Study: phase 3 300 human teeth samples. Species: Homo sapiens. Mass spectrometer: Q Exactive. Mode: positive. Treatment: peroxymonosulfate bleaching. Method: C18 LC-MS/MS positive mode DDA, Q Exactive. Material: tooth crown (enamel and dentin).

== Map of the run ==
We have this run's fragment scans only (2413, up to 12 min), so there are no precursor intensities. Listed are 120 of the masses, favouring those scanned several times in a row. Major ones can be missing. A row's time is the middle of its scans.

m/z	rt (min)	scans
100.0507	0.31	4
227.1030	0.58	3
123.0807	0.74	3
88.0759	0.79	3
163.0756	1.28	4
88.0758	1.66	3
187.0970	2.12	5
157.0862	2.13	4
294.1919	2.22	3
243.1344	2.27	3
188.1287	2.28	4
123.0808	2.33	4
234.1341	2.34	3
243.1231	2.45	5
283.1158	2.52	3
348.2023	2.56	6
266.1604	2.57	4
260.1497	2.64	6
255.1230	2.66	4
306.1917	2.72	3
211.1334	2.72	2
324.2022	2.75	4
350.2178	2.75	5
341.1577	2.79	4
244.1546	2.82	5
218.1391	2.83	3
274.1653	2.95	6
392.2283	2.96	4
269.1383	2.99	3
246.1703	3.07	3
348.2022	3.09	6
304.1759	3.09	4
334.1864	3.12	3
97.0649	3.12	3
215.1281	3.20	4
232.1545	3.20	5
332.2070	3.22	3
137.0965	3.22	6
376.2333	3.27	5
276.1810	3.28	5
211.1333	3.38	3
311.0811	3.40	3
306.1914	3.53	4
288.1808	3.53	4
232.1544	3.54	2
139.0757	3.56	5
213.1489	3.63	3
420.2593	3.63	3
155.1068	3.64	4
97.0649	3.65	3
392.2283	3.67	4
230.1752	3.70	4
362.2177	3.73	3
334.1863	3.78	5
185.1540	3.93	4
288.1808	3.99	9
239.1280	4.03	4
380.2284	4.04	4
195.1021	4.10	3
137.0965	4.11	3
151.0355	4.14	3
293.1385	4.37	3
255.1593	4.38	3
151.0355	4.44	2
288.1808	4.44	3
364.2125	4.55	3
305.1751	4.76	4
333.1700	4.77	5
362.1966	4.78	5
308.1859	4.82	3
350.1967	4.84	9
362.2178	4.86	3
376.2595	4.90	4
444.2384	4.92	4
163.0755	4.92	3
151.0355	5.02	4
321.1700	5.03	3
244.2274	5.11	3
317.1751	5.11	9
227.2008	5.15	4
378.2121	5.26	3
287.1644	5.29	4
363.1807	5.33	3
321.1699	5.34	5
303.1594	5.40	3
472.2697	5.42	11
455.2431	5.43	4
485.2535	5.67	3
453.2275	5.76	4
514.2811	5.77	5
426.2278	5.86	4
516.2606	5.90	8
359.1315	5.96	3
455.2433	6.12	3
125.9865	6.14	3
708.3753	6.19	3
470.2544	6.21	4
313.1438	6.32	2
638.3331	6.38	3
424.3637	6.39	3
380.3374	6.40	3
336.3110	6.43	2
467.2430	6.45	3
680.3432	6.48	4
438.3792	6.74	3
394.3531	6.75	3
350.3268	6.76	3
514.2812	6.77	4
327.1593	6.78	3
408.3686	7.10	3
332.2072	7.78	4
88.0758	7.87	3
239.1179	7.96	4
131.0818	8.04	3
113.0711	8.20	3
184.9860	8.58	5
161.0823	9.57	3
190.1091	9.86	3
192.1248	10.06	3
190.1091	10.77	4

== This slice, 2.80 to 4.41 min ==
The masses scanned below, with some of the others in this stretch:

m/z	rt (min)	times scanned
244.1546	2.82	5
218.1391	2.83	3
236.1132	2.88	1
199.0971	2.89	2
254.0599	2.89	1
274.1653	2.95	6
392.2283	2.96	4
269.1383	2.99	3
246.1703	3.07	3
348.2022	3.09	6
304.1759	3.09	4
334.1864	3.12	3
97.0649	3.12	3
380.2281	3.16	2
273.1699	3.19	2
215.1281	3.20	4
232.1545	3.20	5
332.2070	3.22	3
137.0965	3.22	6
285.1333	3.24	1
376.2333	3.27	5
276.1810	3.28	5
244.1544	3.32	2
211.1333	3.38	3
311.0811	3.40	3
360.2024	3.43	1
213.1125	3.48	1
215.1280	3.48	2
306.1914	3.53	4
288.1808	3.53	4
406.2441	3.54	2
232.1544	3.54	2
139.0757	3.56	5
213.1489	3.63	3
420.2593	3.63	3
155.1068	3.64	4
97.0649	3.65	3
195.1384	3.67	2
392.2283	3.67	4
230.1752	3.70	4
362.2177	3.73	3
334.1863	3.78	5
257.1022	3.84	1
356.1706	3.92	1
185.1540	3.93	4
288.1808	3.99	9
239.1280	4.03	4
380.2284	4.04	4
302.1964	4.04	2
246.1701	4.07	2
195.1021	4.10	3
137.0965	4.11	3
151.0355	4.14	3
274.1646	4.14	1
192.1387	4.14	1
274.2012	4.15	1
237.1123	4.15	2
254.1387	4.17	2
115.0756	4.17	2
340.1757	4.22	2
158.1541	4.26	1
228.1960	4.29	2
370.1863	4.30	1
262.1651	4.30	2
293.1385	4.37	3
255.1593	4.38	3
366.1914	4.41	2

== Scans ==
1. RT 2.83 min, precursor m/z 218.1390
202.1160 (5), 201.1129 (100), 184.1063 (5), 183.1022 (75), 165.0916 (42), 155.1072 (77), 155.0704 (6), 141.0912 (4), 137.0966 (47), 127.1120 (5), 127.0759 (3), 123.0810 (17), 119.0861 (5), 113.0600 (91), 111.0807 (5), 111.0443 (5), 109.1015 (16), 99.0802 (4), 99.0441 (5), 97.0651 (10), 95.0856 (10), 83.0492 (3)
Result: Fragment formulas: 201.1129 C10H17O4+, 113.0600 C6H9O2+. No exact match. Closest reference: gamma-Octanolactone, CCCCC1CCC(=O)O1 ([M+NH4]+ 160.1332), shifted by +58.0055 (+C2H2O2). (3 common, 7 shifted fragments) Ion C10H20NO4+, neutral C10H16O4. The formula is firmer than the structure.

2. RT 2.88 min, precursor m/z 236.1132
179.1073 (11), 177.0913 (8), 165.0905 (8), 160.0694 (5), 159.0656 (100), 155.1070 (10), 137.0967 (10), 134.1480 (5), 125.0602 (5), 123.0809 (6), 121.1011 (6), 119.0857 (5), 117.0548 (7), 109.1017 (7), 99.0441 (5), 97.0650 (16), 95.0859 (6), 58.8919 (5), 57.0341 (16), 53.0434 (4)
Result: The ion is C9H18NO6+.
Ranked candidates for C9H14O6 [M+NH4]+:
  triacetin, CC(=O)OCC(COC(C)=O)OC(C)=O (44%)
  none of these (56%)

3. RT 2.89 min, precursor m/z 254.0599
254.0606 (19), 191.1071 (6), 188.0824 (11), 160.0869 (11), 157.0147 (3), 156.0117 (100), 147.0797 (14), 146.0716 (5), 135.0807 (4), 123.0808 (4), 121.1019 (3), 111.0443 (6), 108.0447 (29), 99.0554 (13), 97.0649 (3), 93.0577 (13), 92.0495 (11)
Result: Assigned product ions: 156.0117 C6H6NO2S+, 108.0447 C6H6NO+. Likely formula C10H11N3O3S ([M+H]+, ion C10H12N3O3S+). Likely class: Benzene and substituted derivatives.

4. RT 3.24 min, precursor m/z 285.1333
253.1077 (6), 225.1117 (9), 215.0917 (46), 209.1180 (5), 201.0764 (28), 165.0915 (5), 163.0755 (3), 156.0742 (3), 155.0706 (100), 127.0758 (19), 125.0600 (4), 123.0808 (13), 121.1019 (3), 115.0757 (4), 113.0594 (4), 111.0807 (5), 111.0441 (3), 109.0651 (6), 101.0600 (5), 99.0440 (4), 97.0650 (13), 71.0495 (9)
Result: Fragment formulas: 225.1117 C12H17O4+, 215.0917 C10H15O5+, 201.0764 C9H13O5+, 155.0706 C8H11O3+, 127.0758 C7H11O2+, 97.0650 C6H9O+. The ion is C14H21O6+.

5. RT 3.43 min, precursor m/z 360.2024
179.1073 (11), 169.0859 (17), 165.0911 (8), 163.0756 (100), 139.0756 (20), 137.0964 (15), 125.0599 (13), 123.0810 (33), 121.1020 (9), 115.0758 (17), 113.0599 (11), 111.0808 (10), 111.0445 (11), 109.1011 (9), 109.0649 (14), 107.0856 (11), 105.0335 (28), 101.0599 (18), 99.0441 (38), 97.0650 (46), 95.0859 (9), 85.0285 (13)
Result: Precursor ion composition C17H30NO7+; no structure assigned.

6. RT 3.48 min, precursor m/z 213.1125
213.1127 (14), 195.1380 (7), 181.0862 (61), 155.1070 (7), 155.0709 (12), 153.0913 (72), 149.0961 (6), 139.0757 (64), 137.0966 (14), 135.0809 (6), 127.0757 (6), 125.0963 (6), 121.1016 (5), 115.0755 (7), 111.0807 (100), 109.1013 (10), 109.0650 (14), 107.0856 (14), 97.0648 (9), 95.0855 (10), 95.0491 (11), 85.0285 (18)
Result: Likely formula C11H16O4 ([M+H]+, ion C11H17O4+).

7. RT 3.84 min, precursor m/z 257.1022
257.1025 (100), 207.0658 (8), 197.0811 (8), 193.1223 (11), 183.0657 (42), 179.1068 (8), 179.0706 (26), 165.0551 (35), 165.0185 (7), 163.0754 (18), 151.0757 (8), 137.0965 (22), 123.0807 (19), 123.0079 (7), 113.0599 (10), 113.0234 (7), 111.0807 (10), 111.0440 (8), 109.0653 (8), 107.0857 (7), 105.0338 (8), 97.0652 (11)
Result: Ion formula probably C12H17O6+.

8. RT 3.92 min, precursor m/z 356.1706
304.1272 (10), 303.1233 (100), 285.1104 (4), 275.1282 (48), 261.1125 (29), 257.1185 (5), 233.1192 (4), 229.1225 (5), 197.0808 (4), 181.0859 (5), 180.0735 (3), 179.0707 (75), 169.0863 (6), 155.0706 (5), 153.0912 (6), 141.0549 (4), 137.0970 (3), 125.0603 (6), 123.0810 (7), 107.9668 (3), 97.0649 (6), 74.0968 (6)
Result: Likely formula C17H22O7 ([M+NH4]+, ion C17H26NO7+).

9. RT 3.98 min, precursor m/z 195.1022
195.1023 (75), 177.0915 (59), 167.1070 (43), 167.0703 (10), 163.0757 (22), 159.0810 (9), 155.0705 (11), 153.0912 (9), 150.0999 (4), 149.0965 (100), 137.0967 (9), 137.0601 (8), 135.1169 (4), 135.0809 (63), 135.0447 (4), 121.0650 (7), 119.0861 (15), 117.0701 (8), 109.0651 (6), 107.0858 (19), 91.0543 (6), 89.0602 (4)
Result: Level 3: related to the [M+H]+ ion of Terrecyclic Acid, C=C1C(=O)CC2C3CCC(C(=O)O)C12CC3(C)C, with -C4H6 (-54.0470 Da). (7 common, 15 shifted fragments) Ion C11H15O3+, neutral C11H14O3. The formula is firmer than the structure.

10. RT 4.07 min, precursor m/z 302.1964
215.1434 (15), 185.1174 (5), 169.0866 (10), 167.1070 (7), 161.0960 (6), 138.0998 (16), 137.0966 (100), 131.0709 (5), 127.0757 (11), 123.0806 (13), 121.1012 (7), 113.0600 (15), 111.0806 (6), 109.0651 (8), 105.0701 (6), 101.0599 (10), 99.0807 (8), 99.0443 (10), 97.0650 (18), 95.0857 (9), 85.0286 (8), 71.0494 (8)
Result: Likely formula C15H24O5 ([M+NH4]+, ion C15H28NO5+).

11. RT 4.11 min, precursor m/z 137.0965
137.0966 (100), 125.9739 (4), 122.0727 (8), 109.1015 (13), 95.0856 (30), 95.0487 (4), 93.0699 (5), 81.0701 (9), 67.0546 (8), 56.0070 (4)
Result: The ion is C9H13O+.
Ranked candidates for C9H12O [M+H]+:
  4-Ethyl-2-methylphenol, CCc1ccc(O)c(C)c1 (5%)
  2-Ethyl-6-methylphenol, CCc1cccc(C)c1O (4%)
  Cc1ccc(C(C)O)cc1 (4%)
  2-Ethyl-4-methylphenol, CCc1cc(C)ccc1O (3%)
  none of these (84%)

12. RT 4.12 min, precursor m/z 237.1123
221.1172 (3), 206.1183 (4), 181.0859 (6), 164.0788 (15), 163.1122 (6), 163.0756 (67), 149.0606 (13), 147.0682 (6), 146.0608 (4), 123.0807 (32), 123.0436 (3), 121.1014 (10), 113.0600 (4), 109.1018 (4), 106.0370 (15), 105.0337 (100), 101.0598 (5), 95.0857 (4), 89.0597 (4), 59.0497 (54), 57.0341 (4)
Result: Assigned ions: 163.0756 C10H11O2+, 105.0337 C7H5O+. Likely formula C13H16O4 ([M+H]+, ion C13H17O4+).

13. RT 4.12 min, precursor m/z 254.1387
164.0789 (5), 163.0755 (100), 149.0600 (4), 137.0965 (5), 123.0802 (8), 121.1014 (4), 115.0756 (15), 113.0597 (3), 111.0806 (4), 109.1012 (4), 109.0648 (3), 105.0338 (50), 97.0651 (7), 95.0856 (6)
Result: Comes out with scan 12, and the two masses fit one molecule, C13H16O4, as [M+H]+ there and [M+NH4]+ here. That would make the ion C13H20NO4+.

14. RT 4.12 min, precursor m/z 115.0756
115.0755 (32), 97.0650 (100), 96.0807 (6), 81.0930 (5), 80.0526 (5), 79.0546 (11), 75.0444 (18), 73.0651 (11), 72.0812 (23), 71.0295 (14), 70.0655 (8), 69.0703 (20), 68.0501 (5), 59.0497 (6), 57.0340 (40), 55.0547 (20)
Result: The ion is C6H11O2+.

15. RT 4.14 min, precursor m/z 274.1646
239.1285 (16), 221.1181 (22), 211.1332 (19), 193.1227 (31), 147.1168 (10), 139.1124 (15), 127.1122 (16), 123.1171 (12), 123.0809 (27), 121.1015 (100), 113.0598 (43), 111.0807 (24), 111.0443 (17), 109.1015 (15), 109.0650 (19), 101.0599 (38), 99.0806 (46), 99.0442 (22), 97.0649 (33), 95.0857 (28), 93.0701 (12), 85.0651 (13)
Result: Fragments: 121.1015 C9H13+, 113.0598 C6H9O2+, 101.0599 C5H9O2+, 99.0806 C6H11O+. Likely formula C13H20O5 ([M+NH4]+, ion C13H24NO5+).

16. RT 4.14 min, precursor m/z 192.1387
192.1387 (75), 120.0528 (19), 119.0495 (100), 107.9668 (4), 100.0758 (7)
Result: The ion is C12H18NO+.

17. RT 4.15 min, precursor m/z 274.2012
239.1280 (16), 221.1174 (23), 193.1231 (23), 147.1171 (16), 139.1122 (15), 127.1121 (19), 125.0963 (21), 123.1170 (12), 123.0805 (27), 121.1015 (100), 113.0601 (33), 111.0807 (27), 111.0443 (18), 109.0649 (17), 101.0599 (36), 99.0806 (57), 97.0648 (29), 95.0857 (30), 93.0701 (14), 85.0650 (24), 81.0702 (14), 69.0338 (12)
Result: Likely formula C14H24O4 ([M+NH4]+, ion C14H28NO4+).

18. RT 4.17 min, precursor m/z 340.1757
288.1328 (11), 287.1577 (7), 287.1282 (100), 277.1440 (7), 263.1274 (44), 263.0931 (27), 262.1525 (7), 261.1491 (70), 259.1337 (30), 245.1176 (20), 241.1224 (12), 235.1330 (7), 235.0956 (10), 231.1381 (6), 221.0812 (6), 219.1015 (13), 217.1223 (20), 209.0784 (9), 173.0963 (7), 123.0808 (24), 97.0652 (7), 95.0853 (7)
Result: Likely formula C17H22O6 ([M+NH4]+, ion C17H26NO6+).

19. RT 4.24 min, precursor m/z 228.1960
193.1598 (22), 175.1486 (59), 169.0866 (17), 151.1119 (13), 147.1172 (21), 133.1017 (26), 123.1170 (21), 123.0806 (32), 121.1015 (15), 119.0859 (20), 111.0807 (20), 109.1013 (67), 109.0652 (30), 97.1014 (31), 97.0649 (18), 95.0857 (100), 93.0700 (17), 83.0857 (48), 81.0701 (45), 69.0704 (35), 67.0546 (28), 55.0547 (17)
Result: The ion is C13H26NO2+.

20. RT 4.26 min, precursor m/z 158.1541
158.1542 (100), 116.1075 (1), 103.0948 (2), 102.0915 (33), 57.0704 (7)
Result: Fragment formulas: 102.0915 C5H12NO+, 57.0704 C4H9+. Likely formula C9H19NO ([M+H]+, ion C9H20NO+).

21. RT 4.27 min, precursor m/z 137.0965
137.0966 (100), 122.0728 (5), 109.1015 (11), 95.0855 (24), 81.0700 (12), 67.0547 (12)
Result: Fragment formulas: 109.1015 C8H13+, 95.0855 C7H11+, 81.0700 C6H9+, 67.0547 C5H7+. The ion is C9H13O+.
Ranked candidates for C9H12O [M+H]+:
  4-Ethyl-2-methylphenol, CCc1ccc(O)c(C)c1 (5%)
  2-Ethyl-6-methylphenol, CCc1cccc(C)c1O (4%)
  Cc1ccc(C(C)O)cc1 (4%)
  2-Ethyl-4-methylphenol, CCc1cc(C)ccc1O (3%)
  none of these (84%)

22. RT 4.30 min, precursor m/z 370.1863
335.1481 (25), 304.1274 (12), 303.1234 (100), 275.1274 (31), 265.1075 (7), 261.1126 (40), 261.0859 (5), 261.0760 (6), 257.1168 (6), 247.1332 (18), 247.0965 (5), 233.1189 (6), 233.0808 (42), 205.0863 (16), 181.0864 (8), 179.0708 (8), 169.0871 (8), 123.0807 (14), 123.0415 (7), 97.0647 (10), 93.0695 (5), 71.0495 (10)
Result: Likely formula C18H24O7 ([M+NH4]+, ion C18H28NO7+).

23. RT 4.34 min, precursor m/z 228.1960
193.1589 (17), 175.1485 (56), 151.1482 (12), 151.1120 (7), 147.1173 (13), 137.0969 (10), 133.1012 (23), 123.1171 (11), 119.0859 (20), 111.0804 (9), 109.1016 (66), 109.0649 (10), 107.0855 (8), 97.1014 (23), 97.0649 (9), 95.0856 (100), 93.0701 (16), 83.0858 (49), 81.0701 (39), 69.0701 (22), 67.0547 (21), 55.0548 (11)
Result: The ion is C13H26NO2+. Likely class: Fatty Acyls.

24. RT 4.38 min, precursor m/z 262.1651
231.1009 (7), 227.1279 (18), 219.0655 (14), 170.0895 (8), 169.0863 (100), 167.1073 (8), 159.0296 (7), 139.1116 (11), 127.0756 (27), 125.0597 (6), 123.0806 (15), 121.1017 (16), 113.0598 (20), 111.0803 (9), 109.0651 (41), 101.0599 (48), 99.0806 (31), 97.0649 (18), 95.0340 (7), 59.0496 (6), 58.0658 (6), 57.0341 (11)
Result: Fragments: 169.0863 C9H13O3+, 127.0756 C7H11O2+, 113.0598 C6H9O2+, 109.0651 C7H9O+, 101.0599 C5H9O2+, 99.0806 C6H11O+. Likely formula C12H20O5 ([M+NH4]+, ion C12H24NO5+).

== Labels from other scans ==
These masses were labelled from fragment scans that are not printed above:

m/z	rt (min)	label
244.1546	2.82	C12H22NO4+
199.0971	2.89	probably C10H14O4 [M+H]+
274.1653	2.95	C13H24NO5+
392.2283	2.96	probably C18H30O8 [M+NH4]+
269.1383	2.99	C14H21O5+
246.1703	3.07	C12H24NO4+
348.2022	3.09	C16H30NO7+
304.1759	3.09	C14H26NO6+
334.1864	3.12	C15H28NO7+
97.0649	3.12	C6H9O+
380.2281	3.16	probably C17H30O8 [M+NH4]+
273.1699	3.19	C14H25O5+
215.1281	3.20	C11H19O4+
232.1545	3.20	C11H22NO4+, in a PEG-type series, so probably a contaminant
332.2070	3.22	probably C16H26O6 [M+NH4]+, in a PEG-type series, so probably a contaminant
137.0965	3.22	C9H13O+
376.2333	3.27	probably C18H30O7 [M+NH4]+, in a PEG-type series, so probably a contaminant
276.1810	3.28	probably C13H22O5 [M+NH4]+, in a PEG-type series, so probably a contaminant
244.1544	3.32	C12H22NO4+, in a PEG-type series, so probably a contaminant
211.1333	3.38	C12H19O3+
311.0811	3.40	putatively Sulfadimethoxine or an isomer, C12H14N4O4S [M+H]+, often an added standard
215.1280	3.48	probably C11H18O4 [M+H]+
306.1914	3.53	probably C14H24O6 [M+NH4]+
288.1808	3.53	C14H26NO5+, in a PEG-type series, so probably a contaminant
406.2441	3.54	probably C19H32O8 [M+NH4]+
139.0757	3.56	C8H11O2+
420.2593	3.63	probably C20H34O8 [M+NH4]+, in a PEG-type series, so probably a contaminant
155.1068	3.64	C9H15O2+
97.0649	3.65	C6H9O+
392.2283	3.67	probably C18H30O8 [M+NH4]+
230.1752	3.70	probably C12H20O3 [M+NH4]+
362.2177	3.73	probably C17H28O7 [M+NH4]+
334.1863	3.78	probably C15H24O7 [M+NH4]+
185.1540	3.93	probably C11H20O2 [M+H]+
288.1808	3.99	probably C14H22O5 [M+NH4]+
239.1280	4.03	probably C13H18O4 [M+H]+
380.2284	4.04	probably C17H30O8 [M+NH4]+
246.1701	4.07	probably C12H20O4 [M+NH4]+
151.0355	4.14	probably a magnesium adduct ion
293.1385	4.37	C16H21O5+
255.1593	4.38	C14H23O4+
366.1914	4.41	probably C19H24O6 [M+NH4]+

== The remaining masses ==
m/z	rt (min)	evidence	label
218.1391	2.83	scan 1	probably C10H16O4 [M+NH4]+
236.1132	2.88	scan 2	C9H18NO6+
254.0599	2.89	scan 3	probably C10H11N3O3S [M+H]+
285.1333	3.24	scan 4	C14H21O6+
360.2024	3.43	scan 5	C17H30NO7+
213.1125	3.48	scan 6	probably C11H16O4 [M+H]+
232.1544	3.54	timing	probably [M+NH4]+ of the molecule that gives 215.1280 (C11H18O4)
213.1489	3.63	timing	probably [M+H]+ of the molecule that gives 230.1752 (C12H20O3)
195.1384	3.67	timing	probably [M+H-H2O]+ of the molecule that gives 230.1752 (C12H20O3)
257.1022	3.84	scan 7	tentatively C12H17O6+
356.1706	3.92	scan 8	probably C17H22O7 [M+NH4]+
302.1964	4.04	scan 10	probably C15H24O5 [M+NH4]+
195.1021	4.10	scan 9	probably C11H14O3 [M+H]+
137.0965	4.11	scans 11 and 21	C9H13O+
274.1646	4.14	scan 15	probably C13H20O5 [M+NH4]+
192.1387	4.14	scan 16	C12H18NO+
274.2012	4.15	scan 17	probably C14H24O4 [M+NH4]+
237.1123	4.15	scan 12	probably C13H16O4 [M+H]+
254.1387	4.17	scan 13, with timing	probably [M+NH4]+ of the molecule that gives 237.1123 (C13H16O4)
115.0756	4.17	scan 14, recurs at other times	C6H11O2+ (perhaps background, or a peak's tail)
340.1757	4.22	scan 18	probably C17H22O6 [M+NH4]+
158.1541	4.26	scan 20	probably C9H19NO [M+H]+
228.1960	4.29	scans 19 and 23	C13H26NO2+
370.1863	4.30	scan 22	probably C18H24O7 [M+NH4]+
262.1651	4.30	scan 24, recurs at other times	probably C12H20O5 [M+NH4]+ (perhaps background, or a peak's tail)

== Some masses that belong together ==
- At 3.48 min, 2 masses probably come from one molecule, C11H18O4: 215.1280 [M+H]+ and 232.1544 [M+NH4]+.
- At 3.70 min, 3 masses probably come from one molecule, C12H20O3: 230.1752 [M+NH4]+, 213.1489 [M+H]+ and 195.1384 [M+H-H2O]+.
- At 4.15 min, 2 masses probably come from one molecule, C13H16O4: 237.1123 [M+H]+ and 254.1387 [M+NH4]+.